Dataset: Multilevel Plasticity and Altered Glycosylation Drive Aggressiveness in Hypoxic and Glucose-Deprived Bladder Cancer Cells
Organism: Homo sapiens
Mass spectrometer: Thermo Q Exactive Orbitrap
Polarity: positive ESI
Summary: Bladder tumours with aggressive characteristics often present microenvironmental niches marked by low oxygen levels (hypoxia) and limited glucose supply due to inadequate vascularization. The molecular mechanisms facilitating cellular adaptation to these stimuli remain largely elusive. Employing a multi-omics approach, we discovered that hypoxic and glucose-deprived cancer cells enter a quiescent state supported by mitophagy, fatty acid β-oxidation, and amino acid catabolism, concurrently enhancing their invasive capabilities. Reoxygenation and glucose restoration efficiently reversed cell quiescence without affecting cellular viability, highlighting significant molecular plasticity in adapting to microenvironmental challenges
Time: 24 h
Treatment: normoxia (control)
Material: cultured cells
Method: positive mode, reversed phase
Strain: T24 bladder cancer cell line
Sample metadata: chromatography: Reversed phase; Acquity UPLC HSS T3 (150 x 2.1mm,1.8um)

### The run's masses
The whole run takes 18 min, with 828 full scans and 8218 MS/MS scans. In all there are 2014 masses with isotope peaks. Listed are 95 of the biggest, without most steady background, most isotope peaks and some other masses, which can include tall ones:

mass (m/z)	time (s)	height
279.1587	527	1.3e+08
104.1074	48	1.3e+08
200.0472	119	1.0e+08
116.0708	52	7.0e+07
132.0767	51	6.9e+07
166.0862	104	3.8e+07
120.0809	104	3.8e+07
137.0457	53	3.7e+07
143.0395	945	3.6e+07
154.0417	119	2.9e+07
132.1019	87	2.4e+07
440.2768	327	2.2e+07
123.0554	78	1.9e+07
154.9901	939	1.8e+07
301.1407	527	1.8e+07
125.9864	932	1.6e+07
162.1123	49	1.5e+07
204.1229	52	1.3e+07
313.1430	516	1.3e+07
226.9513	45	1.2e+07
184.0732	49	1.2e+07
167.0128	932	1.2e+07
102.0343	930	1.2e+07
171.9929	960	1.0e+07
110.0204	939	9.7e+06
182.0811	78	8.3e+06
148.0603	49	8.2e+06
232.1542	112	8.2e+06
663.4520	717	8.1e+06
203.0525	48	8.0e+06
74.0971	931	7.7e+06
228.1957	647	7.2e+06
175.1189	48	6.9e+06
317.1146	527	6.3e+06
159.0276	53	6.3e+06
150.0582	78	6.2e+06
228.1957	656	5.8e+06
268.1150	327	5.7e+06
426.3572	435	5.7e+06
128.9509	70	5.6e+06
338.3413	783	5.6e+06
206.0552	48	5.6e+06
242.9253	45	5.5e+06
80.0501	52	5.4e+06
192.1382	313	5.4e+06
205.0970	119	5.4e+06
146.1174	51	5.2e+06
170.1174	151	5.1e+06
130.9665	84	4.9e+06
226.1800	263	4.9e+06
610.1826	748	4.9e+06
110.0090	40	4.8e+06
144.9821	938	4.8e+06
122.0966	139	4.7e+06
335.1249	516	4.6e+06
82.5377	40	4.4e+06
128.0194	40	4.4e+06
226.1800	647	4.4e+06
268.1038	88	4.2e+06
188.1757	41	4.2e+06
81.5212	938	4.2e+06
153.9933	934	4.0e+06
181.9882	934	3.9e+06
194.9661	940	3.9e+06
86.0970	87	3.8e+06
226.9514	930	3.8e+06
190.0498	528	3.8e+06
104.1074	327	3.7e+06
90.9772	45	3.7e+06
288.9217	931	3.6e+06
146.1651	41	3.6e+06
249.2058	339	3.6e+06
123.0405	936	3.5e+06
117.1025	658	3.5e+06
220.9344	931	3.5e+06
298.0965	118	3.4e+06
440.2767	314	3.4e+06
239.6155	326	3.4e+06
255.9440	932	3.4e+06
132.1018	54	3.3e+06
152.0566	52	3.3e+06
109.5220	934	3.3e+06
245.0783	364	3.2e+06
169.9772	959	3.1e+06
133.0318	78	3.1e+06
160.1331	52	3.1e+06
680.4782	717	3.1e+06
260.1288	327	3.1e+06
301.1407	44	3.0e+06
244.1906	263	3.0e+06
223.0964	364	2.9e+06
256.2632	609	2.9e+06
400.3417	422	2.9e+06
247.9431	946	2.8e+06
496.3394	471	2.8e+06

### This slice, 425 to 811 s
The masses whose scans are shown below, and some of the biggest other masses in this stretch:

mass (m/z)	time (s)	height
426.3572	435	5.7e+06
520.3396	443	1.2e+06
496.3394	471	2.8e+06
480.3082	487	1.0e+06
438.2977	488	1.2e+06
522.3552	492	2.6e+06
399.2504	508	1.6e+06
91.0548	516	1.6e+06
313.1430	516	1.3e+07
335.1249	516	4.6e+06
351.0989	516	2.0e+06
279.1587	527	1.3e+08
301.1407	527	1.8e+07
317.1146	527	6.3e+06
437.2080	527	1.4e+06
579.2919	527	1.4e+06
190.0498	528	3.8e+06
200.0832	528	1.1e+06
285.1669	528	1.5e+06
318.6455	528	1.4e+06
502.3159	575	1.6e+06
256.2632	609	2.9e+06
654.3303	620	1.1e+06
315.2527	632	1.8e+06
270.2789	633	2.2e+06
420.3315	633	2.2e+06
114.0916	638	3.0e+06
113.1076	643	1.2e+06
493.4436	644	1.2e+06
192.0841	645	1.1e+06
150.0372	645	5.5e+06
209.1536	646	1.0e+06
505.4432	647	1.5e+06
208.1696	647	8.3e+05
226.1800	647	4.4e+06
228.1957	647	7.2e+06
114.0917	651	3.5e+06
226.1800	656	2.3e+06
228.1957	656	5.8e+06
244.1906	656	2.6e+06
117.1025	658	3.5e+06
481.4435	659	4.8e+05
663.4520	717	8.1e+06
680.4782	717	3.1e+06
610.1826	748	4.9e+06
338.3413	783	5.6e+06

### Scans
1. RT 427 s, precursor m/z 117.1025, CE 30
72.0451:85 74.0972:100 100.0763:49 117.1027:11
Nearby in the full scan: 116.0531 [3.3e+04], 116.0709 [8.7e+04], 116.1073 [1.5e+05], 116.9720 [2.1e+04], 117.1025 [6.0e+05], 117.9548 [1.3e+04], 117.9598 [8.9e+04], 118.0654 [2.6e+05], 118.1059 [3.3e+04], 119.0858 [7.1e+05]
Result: Likely 1,1-diethylurea, CCN(CC)C(N)=O (C5H12N2O, [M+H]+). Likely class: Organic carbonic acids and derivatives.
Possible structures for C5H12N2O [M+H]+ (probability): 1,1-diethylurea, CCN(CC)C(N)=O: 75%; none of these: 25%
Peaks: 72.0451 C3H6NO+ (loss of C2H7N); 74.0972 C4H12N+ (loss of HNCO); 100.0763 C5H10NO+ (loss of NH3); 117.1027 C5H13N2O+ (precursor)

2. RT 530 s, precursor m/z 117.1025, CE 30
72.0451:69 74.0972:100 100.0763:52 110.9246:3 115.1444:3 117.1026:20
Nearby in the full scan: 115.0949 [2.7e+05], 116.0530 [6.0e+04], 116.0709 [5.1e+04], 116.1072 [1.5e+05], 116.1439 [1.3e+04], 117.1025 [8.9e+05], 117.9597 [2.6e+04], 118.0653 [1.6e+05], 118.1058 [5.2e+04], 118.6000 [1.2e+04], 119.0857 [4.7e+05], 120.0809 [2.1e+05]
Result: Likely 1,1-diethylurea, CCN(CC)C(N)=O (C5H12N2O, [M+H]+). Likely class: Organic carbonic acids and derivatives.
Possible structures for C5H12N2O [M+H]+ (probability): 1,1-diethylurea, CCN(CC)C(N)=O: 75%; none of these: 25%
Peaks: 72.0451 C3H6NO+ (loss of C2H7N); 74.0972 C4H12N+ (loss of HNCO); 100.0763 C5H10NO+ (loss of NH3); 117.1026 C5H13N2O+ (precursor)

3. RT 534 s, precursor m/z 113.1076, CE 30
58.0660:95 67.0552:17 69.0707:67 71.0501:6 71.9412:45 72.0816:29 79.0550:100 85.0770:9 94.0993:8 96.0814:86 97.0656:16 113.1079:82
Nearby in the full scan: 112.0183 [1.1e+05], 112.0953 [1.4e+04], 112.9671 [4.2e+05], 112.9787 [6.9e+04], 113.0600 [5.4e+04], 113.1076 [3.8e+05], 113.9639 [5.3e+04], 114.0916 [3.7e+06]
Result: The ion is C6H13N2+. This scan alone may not settle the call. The spectrum may be mixed.
Peaks: 58.0660 C3H8N+ (loss of C3H5N); 67.0552 C5H7+ (loss of CH6N2); 69.0707 C5H9+ (loss of CH4N2); 72.0816 C4H10N+ (loss of C2H3N); 85.0770 C4H9N2+ (loss of C2H4); 96.0814 C6H10N+ (loss of NH3); 113.1079 C6H13N2+ (precursor)

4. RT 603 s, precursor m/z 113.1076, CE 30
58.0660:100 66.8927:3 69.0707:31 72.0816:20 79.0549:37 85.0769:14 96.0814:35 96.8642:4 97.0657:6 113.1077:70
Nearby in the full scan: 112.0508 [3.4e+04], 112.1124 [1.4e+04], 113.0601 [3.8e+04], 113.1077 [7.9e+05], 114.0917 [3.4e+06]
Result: C6H13N2+; most likely C6H12N2 as [M+H]+. No structure assigned.
Peaks: 58.0660 C3H8N+ (loss of C3H5N); 69.0707 C5H9+ (loss of CH4N2); 72.0816 C4H10N+ (loss of C2H3N); 85.0769 C4H9N2+ (loss of C2H4); 96.0814 C6H10N+ (loss of NH3); 113.1077 C6H13N2+ (precursor)

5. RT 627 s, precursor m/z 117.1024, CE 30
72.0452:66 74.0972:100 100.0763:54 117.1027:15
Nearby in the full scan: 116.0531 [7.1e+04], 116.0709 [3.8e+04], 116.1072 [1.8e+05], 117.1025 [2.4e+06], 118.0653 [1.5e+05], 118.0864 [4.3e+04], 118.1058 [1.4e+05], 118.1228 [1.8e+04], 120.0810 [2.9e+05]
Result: Likely 1,1-diethylurea, CCN(CC)C(N)=O (C5H12N2O, [M+H]+). Likely class: Organic carbonic acids and derivatives.
Possible structures for C5H12N2O [M+H]+ (probability): 1,1-diethylurea, CCN(CC)C(N)=O: 75%; none of these: 25%
Peaks: 72.0452 C3H6NO+ (loss of C2H7N); 74.0972 C4H12N+ (loss of HNCO); 100.0763 C5H10NO+ (loss of NH3); 117.1027 C5H13N2O+ (precursor)

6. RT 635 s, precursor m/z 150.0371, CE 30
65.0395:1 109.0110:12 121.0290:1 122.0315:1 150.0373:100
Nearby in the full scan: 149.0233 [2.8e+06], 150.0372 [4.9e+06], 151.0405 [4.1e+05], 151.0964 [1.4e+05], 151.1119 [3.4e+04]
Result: The ion is C8H8NS+. Likely class: Benzothiazoles.
Peaks: 65.0395 C5H5+ (loss of C3H3NS); 109.0110 C6H5S+ (loss of C2H3N); 150.0373 C8H8NS+ (precursor)

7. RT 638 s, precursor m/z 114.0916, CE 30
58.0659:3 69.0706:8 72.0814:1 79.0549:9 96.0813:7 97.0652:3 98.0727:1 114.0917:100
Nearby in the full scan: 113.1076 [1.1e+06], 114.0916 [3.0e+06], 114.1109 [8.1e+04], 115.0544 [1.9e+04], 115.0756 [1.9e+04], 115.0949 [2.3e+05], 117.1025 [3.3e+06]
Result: The ion is C6H12NO+.
Peaks: 58.0659 C3H8N+ (loss of C3H4O); 69.0706 C5H9+ (loss of CH3NO); 72.0814 C4H10N+ (loss of C2H2O); 79.0549 C6H7+ (loss of H2O + NH3); 96.0813 C6H10N+ (loss of H2O); 97.0652 C6H9O+ (loss of NH3); 114.0917 C6H12NO+ (precursor)

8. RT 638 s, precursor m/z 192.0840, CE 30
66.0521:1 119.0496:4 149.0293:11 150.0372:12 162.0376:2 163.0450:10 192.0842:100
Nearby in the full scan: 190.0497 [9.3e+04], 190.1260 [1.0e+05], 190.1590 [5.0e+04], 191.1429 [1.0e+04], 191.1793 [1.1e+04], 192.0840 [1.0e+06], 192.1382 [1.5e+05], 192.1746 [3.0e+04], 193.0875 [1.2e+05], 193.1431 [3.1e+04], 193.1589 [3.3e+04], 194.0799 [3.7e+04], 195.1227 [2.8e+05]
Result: The ion is C11H14NS+.
Peaks: 149.0293 C8H7NS+•; 150.0372 C8H8NS+ (loss of C3H6); 162.0376 C9H8NS+ (loss of C2H6); 163.0450 C9H9NS+•; 192.0842 C11H14NS+ (precursor)

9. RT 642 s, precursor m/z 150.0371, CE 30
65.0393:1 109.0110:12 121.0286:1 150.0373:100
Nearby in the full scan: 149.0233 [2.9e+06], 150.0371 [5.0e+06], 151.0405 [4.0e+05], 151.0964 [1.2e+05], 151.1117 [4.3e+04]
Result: The ion is C8H8NS+. Likely class: Benzothiazoles.
Peaks: 65.0393 C5H5+ (loss of C3H3NS); 109.0110 C6H5S+ (loss of C2H3N); 150.0373 C8H8NS+ (precursor)

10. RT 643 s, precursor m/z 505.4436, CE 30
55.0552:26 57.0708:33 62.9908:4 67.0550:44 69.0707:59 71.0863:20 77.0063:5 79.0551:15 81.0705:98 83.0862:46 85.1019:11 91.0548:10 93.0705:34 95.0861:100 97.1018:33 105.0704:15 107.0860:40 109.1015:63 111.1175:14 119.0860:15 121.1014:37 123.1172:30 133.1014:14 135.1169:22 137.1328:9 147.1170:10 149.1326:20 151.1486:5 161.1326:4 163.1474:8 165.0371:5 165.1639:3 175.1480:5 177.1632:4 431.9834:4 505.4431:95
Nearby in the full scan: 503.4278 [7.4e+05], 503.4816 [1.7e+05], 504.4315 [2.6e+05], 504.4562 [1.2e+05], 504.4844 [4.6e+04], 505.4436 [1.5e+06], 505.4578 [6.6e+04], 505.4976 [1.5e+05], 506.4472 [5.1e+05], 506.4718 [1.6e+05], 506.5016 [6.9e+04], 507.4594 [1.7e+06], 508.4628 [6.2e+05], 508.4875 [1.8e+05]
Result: Formula candidates: C33H61OS+, score 0.50. Under C33H61OS+: peaks explained: 175.1480 C13H19+, 161.1326 C12H17+, 151.1486 C11H19+, 149.1326 C11H17+, 147.1170 C11H15+, 137.1328 C10H17+, 135.1169 C10H15+, 133.1014 C10H13+, 123.1172 C9H15+, 121.1014 C9H13+, 119.0860 C9H11+, 111.1175 C8H15+, 109.1015 C8H13+, 107.0860 C8H11+, 105.0704 C8H9+, 97.1018 C7H13+, 95.0861 C7H11+, 93.0705 C7H9+, 91.0548 C7H7+, 85.1019 C6H13+, 83.0862 C6H11+, 81.0705 C6H9+, 79.0551 C6H7+, 77.0063 C2H5OS+, 71.0863 C5H11+, 69.0707 C5H9+, 67.0550 C5H7+, 62.9908 CH3OS+, 57.0708 C4H9+, 55.0552 C4H7+.

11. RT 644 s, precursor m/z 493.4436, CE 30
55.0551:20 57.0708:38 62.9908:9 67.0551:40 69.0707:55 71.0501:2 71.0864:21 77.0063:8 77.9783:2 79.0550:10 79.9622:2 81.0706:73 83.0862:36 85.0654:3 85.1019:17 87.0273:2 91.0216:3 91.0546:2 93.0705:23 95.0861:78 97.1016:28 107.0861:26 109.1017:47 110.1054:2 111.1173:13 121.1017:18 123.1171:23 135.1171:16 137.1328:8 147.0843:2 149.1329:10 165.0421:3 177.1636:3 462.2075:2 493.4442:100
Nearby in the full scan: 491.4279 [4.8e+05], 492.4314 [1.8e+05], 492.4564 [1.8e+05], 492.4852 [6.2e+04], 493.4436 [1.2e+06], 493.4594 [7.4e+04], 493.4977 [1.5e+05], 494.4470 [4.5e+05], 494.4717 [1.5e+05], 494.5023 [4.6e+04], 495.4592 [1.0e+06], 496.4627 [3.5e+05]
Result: Formula candidates: C32H61OS+, score 0.56. Under C32H61OS+: peaks explained: 177.1636 C13H21+, 149.1329 C11H17+, 137.1328 C10H17+, 135.1171 C10H15+, 123.1171 C9H15+, 121.1017 C9H13+, 111.1173 C8H15+, 109.1017 C8H13+, 107.0861 C8H11+, 97.1016 C7H13+, 95.0861 C7H11+, 93.0705 C7H9+, 85.1019 C6H13+, 83.0862 C6H11+, 81.0706 C6H9+, 79.0550 C6H7+, 77.0063 C2H5OS+, 71.0864 C5H11+, 69.0707 C5H9+, 67.0551 C5H7+, 62.9908 CH3OS+, 57.0708 C4H9+, 55.0551 C4H7+.

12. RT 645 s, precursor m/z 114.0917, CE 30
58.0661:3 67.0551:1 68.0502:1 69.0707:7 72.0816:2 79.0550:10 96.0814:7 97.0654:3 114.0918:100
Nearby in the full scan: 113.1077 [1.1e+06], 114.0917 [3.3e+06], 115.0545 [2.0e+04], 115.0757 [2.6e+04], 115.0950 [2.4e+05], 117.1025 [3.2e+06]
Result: C6H11NO, seen as [M+H]+. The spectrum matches Caprolactam, O=C1CCCCCN1 (MSI level 2). The spectrum does not separate it from Cyclohexanone oxime (ON=C1CCCCC1). Compound class: Organoheterocyclic compounds > Lactams.
Peaks: 67.0551 C5H7+ (loss of CH5NO); 68.0502 C4H6N+ (loss of C2H6O); 69.0707 C5H9+ (loss of CH3NO); 72.0816 C4H10N+ (loss of C2H2O); 79.0550 C6H7+ (loss of H2O + NH3); 96.0814 C6H10N+ (loss of H2O); 97.0654 C6H9O+ (loss of NH3); 114.0918 C6H12NO+ (precursor)

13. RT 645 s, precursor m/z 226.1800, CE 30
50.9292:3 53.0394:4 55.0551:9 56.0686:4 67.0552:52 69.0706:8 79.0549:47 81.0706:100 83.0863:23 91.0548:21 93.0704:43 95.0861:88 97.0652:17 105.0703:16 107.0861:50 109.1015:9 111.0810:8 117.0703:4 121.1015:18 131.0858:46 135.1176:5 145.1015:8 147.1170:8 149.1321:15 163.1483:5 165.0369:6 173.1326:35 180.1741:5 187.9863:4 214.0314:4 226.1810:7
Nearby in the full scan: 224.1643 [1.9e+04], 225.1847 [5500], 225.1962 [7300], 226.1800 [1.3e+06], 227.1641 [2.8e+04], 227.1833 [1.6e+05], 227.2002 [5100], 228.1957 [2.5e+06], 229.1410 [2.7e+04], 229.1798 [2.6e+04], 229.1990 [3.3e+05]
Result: The ion is C13H24NO2+.
Peaks: 55.0551 C4H7+ (loss of C9H17NO2); 67.0552 C5H7+ (loss of C8H17NO2); 69.0706 C5H9+ (loss of C8H15NO2); 79.0549 C6H7+ (loss of C7H17NO2); 81.0706 C6H9+ (loss of C7H15NO2); 83.0863 C6H11+ (loss of C7H13NO2); 91.0548 C7H7+; 93.0704 C7H9+ (loss of C6H15NO2); 95.0861 C7H11+ (loss of C6H13NO2); 97.0652 C6H9O+ (loss of C7H15NO); 105.0703 C8H9+; 107.0861 C8H11+ (loss of C5H13NO2); 109.1015 C8H13+ (loss of C5H11NO2); 111.0810 C7H11O+ (loss of C6H13NO); 117.0703 C9H9+; 121.1015 C9H13+ (loss of C4H11NO2); 131.0858 C10H11+; 135.1176 C10H15+ (loss of C3H9NO2); 145.1015 C11H13+; 147.1170 C11H15+; 149.1321 C11H17+ (loss of C2H7NO2); 163.1483 C12H19+ (loss of CH5NO2); 173.1326 C13H17+ (loss of 2 H2O + NH3); 226.1810 C13H24NO2+ (precursor)

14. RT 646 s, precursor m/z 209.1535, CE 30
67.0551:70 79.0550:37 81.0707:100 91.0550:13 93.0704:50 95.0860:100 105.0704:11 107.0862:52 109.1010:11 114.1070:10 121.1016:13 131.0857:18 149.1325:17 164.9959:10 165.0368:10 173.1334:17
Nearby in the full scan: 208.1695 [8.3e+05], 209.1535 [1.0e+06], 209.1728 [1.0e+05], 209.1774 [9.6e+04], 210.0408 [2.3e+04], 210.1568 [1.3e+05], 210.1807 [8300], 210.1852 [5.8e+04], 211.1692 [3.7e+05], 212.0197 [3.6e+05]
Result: The ion is C13H21O2+.
Peaks: 67.0551 C5H7+ (loss of C8H14O2); 79.0550 C6H7+ (loss of C7H14O2); 81.0707 C6H9+ (loss of C7H12O2); 91.0550 C7H7+ (loss of C6H14O2); 93.0704 C7H9+ (loss of C6H12O2); 95.0860 C7H11+ (loss of C6H10O2); 105.0704 C8H9+ (loss of C5H12O2); 107.0862 C8H11+ (loss of C5H10O2); 109.1010 C8H13+ (loss of C5H8O2); 121.1016 C9H13+ (loss of C4H8O2); 131.0857 C10H11+; 149.1325 C11H17+ (loss of C2H4O2); 173.1334 C13H17+ (loss of 2 H2O)

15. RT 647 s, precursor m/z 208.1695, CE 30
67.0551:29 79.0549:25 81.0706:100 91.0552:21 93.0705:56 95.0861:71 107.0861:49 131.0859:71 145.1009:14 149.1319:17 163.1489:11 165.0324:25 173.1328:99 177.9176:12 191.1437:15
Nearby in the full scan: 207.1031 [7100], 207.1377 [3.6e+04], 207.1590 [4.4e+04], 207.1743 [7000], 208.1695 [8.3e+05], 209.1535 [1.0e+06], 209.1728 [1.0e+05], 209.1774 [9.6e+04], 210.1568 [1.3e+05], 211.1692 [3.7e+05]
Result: The ion is C13H22NO+.
Peaks: 67.0551 C5H7+ (loss of C8H15NO); 79.0549 C6H7+ (loss of C7H15NO); 81.0706 C6H9+ (loss of C7H13NO); 91.0552 C7H7+ (loss of C6H15NO); 93.0705 C7H9+ (loss of C6H13NO); 95.0861 C7H11+ (loss of C6H11NO); 107.0861 C8H11+ (loss of C5H11NO); 131.0859 C10H11+; 145.1009 C11H13+; 163.1489 C12H19+ (loss of CH3NO); 173.1328 C13H17+ (loss of H2O + NH3); 191.1437 C13H19O+ (loss of NH3)

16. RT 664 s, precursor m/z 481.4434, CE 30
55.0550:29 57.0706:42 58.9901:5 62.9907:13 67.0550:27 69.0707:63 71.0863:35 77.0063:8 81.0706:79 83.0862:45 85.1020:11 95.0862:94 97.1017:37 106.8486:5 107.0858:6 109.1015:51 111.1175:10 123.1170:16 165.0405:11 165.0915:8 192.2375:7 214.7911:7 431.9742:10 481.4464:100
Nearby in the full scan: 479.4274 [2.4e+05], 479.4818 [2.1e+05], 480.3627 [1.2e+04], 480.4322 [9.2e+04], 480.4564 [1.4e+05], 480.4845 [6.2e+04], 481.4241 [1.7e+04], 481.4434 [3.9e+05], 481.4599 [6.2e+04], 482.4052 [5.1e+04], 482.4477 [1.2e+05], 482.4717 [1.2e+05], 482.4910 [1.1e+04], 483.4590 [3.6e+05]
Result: Formula candidates: C31H61OS+, score 0.43. Small ions: 123.1170 C9H15+, 111.1175 C8H15+, 109.1015 C8H13+, 107.0858 C8H11+, 97.1017 C7H13+, 95.0862 C7H11+, 85.1020 C6H13+, 83.0862 C6H11+, 81.0706 C6H9+, 71.0863 C5H11+, 69.0707 C5H9+, 67.0550 C5H7+, 57.0706 C4H9+, 55.0550 C4H7+.

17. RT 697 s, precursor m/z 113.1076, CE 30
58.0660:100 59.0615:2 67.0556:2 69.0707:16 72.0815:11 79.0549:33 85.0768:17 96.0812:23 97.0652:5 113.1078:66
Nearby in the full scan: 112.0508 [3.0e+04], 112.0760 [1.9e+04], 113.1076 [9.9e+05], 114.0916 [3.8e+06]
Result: C6H13N2+; most likely C6H12N2 as [M+H]+. No structure assigned.
Peaks: 58.0660 C3H8N+ (loss of C3H5N); 69.0707 C5H9+ (loss of CH4N2); 72.0815 C4H10N+ (loss of C2H3N); 85.0768 C4H9N2+ (loss of C2H4); 96.0812 C6H10N+ (loss of NH3); 113.1078 C6H13N2+ (precursor)

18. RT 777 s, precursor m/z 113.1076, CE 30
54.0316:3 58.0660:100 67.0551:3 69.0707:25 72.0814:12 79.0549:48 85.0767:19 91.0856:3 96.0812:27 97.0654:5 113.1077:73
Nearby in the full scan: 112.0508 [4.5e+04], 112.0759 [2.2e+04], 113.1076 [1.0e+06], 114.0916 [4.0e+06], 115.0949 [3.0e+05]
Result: C6H13N2+; most likely C6H12N2 as [M+H]+. No structure assigned.
Peaks: 58.0660 C3H8N+ (loss of C3H5N); 69.0707 C5H9+ (loss of CH4N2); 72.0814 C4H10N+ (loss of C2H3N); 85.0767 C4H9N2+ (loss of C2H4); 96.0812 C6H10N+ (loss of NH3); 113.1077 C6H13N2+ (precursor)

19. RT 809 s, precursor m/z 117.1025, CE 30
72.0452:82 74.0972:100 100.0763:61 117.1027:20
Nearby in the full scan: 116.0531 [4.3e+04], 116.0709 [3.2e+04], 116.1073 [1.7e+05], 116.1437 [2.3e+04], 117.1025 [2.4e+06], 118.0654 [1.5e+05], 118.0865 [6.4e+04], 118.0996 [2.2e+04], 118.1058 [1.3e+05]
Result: Likely 1,1-diethylurea, CCN(CC)C(N)=O (C5H12N2O, [M+H]+). Likely class: Organic carbonic acids and derivatives.
Possible structures for C5H12N2O [M+H]+ (probability): 1,1-diethylurea, CCN(CC)C(N)=O: 75%; none of these: 25%
Peaks: 72.0452 C3H6NO+ (loss of C2H7N); 74.0972 C4H12N+ (loss of HNCO); 100.0763 C5H10NO+ (loss of NH3); 117.1027 C5H13N2O+ (precursor)

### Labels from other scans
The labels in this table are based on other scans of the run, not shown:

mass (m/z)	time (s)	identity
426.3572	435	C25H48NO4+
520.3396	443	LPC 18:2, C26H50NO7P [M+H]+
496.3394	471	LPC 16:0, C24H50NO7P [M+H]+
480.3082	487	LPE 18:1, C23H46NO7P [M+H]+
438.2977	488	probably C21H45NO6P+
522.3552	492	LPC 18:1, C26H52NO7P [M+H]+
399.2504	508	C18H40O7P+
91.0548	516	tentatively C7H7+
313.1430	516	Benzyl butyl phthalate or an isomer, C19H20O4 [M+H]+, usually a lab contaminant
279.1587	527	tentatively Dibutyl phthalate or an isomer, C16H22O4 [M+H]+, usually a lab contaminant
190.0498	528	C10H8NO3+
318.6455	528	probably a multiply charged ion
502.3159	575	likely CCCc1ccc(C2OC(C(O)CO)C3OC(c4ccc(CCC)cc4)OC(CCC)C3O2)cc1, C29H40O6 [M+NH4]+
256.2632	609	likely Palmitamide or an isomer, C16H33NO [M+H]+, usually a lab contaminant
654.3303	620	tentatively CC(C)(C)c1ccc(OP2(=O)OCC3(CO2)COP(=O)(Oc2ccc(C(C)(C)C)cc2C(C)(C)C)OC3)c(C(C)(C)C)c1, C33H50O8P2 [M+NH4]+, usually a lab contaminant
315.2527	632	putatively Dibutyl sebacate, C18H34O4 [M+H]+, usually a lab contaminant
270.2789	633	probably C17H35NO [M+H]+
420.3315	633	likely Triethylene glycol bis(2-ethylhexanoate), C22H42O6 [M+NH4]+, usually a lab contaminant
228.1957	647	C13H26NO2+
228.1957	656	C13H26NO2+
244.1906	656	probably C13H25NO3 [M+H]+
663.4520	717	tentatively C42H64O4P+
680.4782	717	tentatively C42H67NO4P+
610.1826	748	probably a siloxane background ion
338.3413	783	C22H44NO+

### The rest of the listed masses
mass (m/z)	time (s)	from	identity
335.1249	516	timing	probably [M+Na]+ of the molecule that gives 313.1430 (Benzyl butyl phthalate or an isomer), usually a lab contaminant
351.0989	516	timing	probably [M+K]+ of the molecule that gives 313.1430 (Benzyl butyl phthalate or an isomer), usually a lab contaminant
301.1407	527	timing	probably [M+Na]+ of the molecule that gives 279.1587 (tentatively Dibutyl phthalate or an isomer), usually a lab contaminant
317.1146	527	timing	probably [M+K]+ of the molecule that gives 279.1587 (tentatively Dibutyl phthalate or an isomer), usually a lab contaminant
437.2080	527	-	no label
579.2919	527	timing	probably [2M+Na]+ of the molecule that gives 279.1587 (tentatively Dibutyl phthalate or an isomer), usually a lab contaminant
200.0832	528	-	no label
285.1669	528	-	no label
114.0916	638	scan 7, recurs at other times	C6H12NO+ (perhaps background, or a peak's tail)
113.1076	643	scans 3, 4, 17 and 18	probably C6H12N2 [M+H]+
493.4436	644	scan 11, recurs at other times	no label (perhaps background, or a peak's tail)
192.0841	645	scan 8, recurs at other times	C11H14NS+ (perhaps background, or a peak's tail)
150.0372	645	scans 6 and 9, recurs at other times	C8H8NS+ (perhaps background, or a peak's tail)
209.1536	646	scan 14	C13H21O2+
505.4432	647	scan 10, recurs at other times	no label (perhaps background, or a peak's tail)
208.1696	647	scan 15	C13H22NO+
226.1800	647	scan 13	C13H24NO2+
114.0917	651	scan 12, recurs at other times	putatively Caprolactam or an isomer, C6H11NO [M+H]+, usually a lab contaminant (perhaps background, or a peak's tail)
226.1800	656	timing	probably [M+H-H2O]+ of the molecule that gives 244.1906 (C13H25NO3)
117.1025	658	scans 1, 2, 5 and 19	likely 1,1-diethylurea, C5H12N2O [M+H]+, usually a lab contaminant
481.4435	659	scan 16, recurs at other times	no label (perhaps background, or a peak's tail)

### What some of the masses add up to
- At 516 s, 3 masses probably come from one molecule, Benzyl butyl phthalate or an isomer (C19H20O4), usually a lab contaminant: 313.1430 [M+H]+, 335.1249 [M+Na]+ and 351.0989 [M+K]+.
- At 527 s, 4 masses probably come from one molecule, tentatively Dibutyl phthalate or an isomer (C16H22O4), usually a lab contaminant: 279.1587 [M+H]+, 301.1407 [M+Na]+, 317.1146 [M+K]+ and 579.2919 [2M+Na]+.
- At 656 s, 2 masses probably come from one molecule, C13H25NO3: 244.1906 [M+H]+ and 226.1800 [M+H-H2O]+.